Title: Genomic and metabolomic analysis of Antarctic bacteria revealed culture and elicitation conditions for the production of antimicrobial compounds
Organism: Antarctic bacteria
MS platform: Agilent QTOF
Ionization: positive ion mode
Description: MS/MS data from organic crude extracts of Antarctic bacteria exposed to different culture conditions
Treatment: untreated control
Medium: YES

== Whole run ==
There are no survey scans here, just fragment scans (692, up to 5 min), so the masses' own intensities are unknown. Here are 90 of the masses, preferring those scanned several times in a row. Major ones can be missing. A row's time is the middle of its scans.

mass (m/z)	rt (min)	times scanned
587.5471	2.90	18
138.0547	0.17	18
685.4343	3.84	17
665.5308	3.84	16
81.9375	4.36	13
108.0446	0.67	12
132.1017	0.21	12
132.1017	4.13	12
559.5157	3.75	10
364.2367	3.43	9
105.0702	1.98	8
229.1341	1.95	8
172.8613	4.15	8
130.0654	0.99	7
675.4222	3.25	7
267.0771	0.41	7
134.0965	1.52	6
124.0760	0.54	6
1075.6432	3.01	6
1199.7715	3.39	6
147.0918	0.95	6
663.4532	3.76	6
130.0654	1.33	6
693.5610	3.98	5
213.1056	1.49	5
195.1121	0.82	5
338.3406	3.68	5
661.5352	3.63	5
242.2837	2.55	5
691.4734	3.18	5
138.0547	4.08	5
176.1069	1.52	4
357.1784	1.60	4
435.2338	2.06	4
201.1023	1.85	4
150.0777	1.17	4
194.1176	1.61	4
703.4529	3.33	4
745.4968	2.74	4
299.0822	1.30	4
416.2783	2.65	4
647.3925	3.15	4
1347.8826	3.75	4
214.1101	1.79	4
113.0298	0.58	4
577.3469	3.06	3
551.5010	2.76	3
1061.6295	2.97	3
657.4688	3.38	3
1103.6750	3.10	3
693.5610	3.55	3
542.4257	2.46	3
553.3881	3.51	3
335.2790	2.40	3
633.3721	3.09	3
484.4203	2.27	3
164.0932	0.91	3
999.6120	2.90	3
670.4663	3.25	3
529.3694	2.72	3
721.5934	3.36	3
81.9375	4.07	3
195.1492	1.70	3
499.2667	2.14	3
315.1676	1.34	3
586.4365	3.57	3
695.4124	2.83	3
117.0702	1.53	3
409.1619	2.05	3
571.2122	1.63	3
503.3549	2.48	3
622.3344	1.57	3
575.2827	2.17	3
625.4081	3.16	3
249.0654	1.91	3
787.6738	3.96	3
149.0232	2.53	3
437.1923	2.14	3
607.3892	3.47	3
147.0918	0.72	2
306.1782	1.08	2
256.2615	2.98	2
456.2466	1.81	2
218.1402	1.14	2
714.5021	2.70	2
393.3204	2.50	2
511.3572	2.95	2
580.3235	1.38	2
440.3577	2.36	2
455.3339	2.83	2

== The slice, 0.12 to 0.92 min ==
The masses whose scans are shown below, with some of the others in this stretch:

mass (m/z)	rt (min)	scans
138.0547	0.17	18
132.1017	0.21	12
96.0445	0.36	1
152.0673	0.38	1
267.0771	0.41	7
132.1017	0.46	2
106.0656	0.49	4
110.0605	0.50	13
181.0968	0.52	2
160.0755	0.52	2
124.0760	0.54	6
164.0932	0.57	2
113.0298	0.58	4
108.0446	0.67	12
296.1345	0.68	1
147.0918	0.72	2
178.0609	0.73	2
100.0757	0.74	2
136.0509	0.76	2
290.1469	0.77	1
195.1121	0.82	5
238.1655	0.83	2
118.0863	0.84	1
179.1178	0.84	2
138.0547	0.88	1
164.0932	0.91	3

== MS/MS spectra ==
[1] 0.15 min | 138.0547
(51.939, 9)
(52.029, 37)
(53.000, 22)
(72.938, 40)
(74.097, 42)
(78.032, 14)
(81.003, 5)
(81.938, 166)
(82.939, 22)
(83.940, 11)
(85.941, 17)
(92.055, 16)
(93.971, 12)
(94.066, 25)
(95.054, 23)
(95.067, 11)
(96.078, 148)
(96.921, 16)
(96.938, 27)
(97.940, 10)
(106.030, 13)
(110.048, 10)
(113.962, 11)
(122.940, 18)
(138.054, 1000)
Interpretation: Ion formula C7H8NO2+; adduct and structure open.

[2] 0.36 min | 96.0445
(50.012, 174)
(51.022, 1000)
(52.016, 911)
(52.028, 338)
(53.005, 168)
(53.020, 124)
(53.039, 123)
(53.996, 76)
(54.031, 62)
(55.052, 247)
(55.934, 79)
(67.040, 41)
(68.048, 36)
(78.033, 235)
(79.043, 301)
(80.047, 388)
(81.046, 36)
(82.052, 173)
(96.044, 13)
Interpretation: Ion formula C5H6NO+; adduct and structure open. This scan alone may not settle the call. Much of the strong signal is not assigned to this ion.

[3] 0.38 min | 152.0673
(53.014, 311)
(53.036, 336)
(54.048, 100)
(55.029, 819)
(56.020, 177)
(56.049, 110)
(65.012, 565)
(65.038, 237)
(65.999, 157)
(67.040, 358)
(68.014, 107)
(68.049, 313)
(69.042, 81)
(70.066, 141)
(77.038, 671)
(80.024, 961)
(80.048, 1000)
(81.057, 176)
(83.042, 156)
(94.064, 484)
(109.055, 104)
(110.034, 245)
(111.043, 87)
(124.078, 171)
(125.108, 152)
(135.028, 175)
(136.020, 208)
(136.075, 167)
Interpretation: Best ion formula, uncertain: C6H11NNaO2+. This scan alone may not settle the call. (p = 0.71).
Fragment ions: 56.049 C3H6N+; 65.038 C5H5+; 68.014 C3H2NO+; 68.049 C4H6N+; 70.066 C4H8N+; 77.038 C6H5+
Chance of each structure for C6H11NO2 [M+Na]+: 0.17 Nipecotic acid, O=C(O)C1CCCNC1; 0.04 Isonipecotic acid, O=C(O)C1CCNCC1; 0.79 none of these

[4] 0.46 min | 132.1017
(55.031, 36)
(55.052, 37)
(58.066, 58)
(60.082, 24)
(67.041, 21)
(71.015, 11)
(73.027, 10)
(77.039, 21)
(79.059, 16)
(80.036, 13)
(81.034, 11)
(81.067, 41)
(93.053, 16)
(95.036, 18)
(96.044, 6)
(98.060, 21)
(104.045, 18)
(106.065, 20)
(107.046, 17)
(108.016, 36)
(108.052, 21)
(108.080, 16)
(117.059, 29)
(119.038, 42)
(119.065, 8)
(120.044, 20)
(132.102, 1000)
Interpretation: Best ion formula, uncertain: C6H14NO2+.

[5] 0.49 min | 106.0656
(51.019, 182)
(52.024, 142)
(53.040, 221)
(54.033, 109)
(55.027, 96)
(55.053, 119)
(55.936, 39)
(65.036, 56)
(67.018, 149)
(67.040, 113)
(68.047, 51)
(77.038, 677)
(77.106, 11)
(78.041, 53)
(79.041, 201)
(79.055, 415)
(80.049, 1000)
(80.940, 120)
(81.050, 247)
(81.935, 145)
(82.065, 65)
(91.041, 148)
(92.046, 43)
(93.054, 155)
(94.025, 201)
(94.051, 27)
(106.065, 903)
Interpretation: Best ion formula, uncertain: C7H8N+. (p = 0.84).
Fragment ions: 53.040 C4H5+; 54.033 C3H4N+; 77.038 C6H5+; 79.055 C6H7+; 80.049 C5H6N+; 106.065 C7H8N+ precursor
Chance of each structure: 0.05 3-azabicyclo[4.2.0]octa-1(6),2,4-triene, c1cc2c(cn1)CC2 as [M+H]+; 0.04 2,3-dimethyl-5,6-didehydropyridine, Cc1cc#cnc1C as [M+H]+; 0.03 5-Amino-2-methylphenol, Cc1ccc(N)cc1O as [M+H-H2O]+; 0.88 none of these

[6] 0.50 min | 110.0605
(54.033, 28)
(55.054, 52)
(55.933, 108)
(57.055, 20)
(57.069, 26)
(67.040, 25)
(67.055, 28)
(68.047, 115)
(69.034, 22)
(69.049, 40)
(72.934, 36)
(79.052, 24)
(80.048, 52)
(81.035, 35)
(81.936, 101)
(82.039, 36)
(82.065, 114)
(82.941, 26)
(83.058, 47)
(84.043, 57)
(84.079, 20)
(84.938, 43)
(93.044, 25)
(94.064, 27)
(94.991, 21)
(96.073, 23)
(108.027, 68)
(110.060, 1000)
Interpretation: Ion formula C6H8NO+; adduct and structure open. This scan alone may not settle the call.

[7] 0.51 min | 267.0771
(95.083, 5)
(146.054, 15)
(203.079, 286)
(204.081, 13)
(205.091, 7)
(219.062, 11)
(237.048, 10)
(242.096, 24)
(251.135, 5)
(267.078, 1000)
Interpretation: Best ion formula, uncertain: C10H16N2NaO3S+. (p = 0.70).
Fragment ions: 203.079 C9H12N2NaO2+; 267.078 C10H16N2NaO3S+ precursor
Chance of each structure for C10H16N2O3S [M+Na]+: 0.41 Cyclo(L-Pro-OMet), C[S+]([O-])CCC1NC(=O)C2CCCN2C1=O; 0.59 none of these

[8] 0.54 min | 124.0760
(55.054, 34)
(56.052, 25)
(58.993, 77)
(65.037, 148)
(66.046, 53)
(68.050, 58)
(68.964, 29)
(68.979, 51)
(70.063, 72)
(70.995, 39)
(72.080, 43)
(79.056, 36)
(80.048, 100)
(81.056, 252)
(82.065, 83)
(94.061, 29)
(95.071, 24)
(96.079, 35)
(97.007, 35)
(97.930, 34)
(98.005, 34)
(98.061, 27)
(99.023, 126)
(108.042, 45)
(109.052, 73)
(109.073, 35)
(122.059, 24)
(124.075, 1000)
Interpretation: Ion C7H10NO+, likely [M+H]+ of C7H9NO; structure open. (p = 0.79).
Fragment ions: 55.054 C4H7+; 65.037 C5H5+; 68.050 C4H6N+; 80.048 C5H6N+; 82.065 C5H8N+; 96.079 C6H10N+; 98.061 C5H8NO+; 124.075 C7H10NO+ precursor

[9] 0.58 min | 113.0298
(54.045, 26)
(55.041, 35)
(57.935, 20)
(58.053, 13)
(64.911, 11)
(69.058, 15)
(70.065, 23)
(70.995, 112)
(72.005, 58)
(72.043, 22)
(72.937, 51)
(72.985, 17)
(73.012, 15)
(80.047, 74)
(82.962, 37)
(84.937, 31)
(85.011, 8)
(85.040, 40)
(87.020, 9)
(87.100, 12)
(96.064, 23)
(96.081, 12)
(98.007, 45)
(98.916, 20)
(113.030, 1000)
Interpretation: No confident formula. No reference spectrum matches.

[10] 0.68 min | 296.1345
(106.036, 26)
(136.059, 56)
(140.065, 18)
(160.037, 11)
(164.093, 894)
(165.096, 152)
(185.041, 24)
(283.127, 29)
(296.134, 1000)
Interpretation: Tentatively N6,N6-Dimethyladenosine, CN(C)c1ncnc2c1ncn2C1OC(CO)C(O)C1O or a related isomer (C12H17N5O4, [M+H]+). (p = 0.64). Class: Purine nucleosides.
Fragment ions: 136.059 C4H10NO4+; 164.093 C7H10N5+; 296.134 C12H18N5O4+ precursor

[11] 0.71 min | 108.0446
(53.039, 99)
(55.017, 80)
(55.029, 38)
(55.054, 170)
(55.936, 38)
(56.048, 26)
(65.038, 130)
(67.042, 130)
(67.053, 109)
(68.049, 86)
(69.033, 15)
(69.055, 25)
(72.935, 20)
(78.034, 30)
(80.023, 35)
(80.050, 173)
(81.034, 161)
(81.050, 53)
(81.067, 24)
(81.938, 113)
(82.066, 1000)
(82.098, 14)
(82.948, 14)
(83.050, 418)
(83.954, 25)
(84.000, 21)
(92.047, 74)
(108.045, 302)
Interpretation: Ion formula C6H6NO+; adduct and structure open. This scan alone may not settle the call. Much of the strong signal is not assigned to this ion.

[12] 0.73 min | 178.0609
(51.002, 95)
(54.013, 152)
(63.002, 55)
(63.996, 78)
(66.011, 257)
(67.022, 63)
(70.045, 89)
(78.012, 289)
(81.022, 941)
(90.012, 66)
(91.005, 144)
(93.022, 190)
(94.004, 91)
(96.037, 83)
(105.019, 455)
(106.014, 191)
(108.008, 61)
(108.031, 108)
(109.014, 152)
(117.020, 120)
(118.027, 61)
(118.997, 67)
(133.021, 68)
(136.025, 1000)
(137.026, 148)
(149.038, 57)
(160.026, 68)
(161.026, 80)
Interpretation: Best ion formula, uncertain: C8H8N3O2+. This scan alone may not settle the call. (p = 0.84).
Fragment ions: 94.004 C3N3O+; 118.027 C7H4NO+

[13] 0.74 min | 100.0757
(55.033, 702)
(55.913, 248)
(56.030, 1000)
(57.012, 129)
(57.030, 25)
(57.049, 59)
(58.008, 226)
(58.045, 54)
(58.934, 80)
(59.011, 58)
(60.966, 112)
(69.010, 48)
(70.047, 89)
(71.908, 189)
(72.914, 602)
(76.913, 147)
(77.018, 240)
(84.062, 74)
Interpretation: Best ion formula, uncertain: C5H10NO+. Much of the strong signal is not assigned to this ion.

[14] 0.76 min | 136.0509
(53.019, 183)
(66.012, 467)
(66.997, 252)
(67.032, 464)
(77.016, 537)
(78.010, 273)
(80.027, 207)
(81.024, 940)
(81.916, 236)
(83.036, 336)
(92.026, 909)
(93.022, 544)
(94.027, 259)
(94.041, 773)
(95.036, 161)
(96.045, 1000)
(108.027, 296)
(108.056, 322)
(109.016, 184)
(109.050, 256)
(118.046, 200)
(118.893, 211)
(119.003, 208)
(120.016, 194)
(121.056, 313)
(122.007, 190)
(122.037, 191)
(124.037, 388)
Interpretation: Precursor loses CO to 108.056, C2H2O to 94.041. No confident formula. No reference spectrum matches.

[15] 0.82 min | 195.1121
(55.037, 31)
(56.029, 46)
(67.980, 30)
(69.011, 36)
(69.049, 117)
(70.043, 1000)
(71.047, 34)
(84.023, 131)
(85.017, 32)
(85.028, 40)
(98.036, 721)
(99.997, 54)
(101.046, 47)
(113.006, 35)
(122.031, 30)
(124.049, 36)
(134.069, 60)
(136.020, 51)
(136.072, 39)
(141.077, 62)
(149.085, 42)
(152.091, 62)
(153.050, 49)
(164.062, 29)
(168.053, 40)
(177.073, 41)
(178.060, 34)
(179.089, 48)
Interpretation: Best ion formula, uncertain: C10H15N2O2+. This scan alone may not settle the call. Much of the strong signal is not assigned to this ion.

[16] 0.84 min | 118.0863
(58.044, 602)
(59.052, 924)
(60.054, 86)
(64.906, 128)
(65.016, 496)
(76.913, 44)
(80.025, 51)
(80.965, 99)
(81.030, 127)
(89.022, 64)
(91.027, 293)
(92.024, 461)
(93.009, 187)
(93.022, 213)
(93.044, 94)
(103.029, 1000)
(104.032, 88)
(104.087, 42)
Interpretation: Best ion formula, uncertain: C5H12NO2+. This scan alone may not settle the call.

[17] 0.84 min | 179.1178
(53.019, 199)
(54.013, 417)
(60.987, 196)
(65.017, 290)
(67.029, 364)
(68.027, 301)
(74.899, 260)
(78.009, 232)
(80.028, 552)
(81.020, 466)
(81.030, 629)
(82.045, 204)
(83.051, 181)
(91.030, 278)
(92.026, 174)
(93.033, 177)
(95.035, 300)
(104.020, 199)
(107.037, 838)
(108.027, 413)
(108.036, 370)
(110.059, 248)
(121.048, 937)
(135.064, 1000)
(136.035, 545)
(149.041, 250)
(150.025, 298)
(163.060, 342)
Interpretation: Fragments with one fitting formula: 67.029 C3H3N2+. No confident formula. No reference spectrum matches.

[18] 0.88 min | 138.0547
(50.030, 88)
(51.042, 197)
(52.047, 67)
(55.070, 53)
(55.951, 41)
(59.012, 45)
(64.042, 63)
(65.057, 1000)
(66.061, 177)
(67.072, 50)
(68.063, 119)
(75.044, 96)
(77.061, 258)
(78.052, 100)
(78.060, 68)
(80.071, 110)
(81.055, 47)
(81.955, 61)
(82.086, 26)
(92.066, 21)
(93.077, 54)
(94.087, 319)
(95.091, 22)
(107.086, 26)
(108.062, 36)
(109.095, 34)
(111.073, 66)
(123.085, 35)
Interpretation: Best ion formula, uncertain: C7H8NO2+. Much of the strong signal is not assigned to this ion.

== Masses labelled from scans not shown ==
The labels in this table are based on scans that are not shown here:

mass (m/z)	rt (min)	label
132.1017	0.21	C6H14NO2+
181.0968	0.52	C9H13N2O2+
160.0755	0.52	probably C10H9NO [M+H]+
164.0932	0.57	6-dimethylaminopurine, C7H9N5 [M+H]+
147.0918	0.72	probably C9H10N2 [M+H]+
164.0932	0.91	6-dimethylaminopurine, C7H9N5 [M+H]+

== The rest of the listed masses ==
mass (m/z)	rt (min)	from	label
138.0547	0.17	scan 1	probably C7H8NO2+
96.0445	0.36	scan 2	probably C5H6NO+ (the spectrum may be mixed)
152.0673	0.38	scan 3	tentatively C6H11NNaO2+
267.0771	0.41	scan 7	tentatively C10H16N2NaO3S+
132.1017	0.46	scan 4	tentatively C6H14NO2+
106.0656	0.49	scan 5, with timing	probably [M+H-H2O]+ of the molecule that gives 124.0760 (C7H9NO)
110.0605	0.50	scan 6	probably C6H8NO+
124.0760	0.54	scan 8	probably C7H9NO [M+H]+
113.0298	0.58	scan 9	unlabelled
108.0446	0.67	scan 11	probably C6H6NO+ (the spectrum may be mixed)
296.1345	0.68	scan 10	tentatively N6,N6-Dimethyladenosine or an isomer, C12H17N5O4 [M+H]+
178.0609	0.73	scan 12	tentatively C8H8N3O2+
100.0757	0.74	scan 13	tentatively C5H10NO+ (the spectrum may be mixed)
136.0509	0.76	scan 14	unlabelled
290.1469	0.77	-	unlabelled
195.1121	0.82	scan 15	tentatively C10H15N2O2+ (the spectrum may be mixed)
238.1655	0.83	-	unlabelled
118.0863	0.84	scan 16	tentatively C5H12NO2+
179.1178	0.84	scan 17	unlabelled
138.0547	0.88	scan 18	tentatively C7H8NO2+ (the spectrum may be mixed)

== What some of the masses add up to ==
- At 0.54 min, 2 masses probably come from one molecule, C7H9NO: 124.0760 [M+H]+ and 106.0656 [M+H-H2O]+.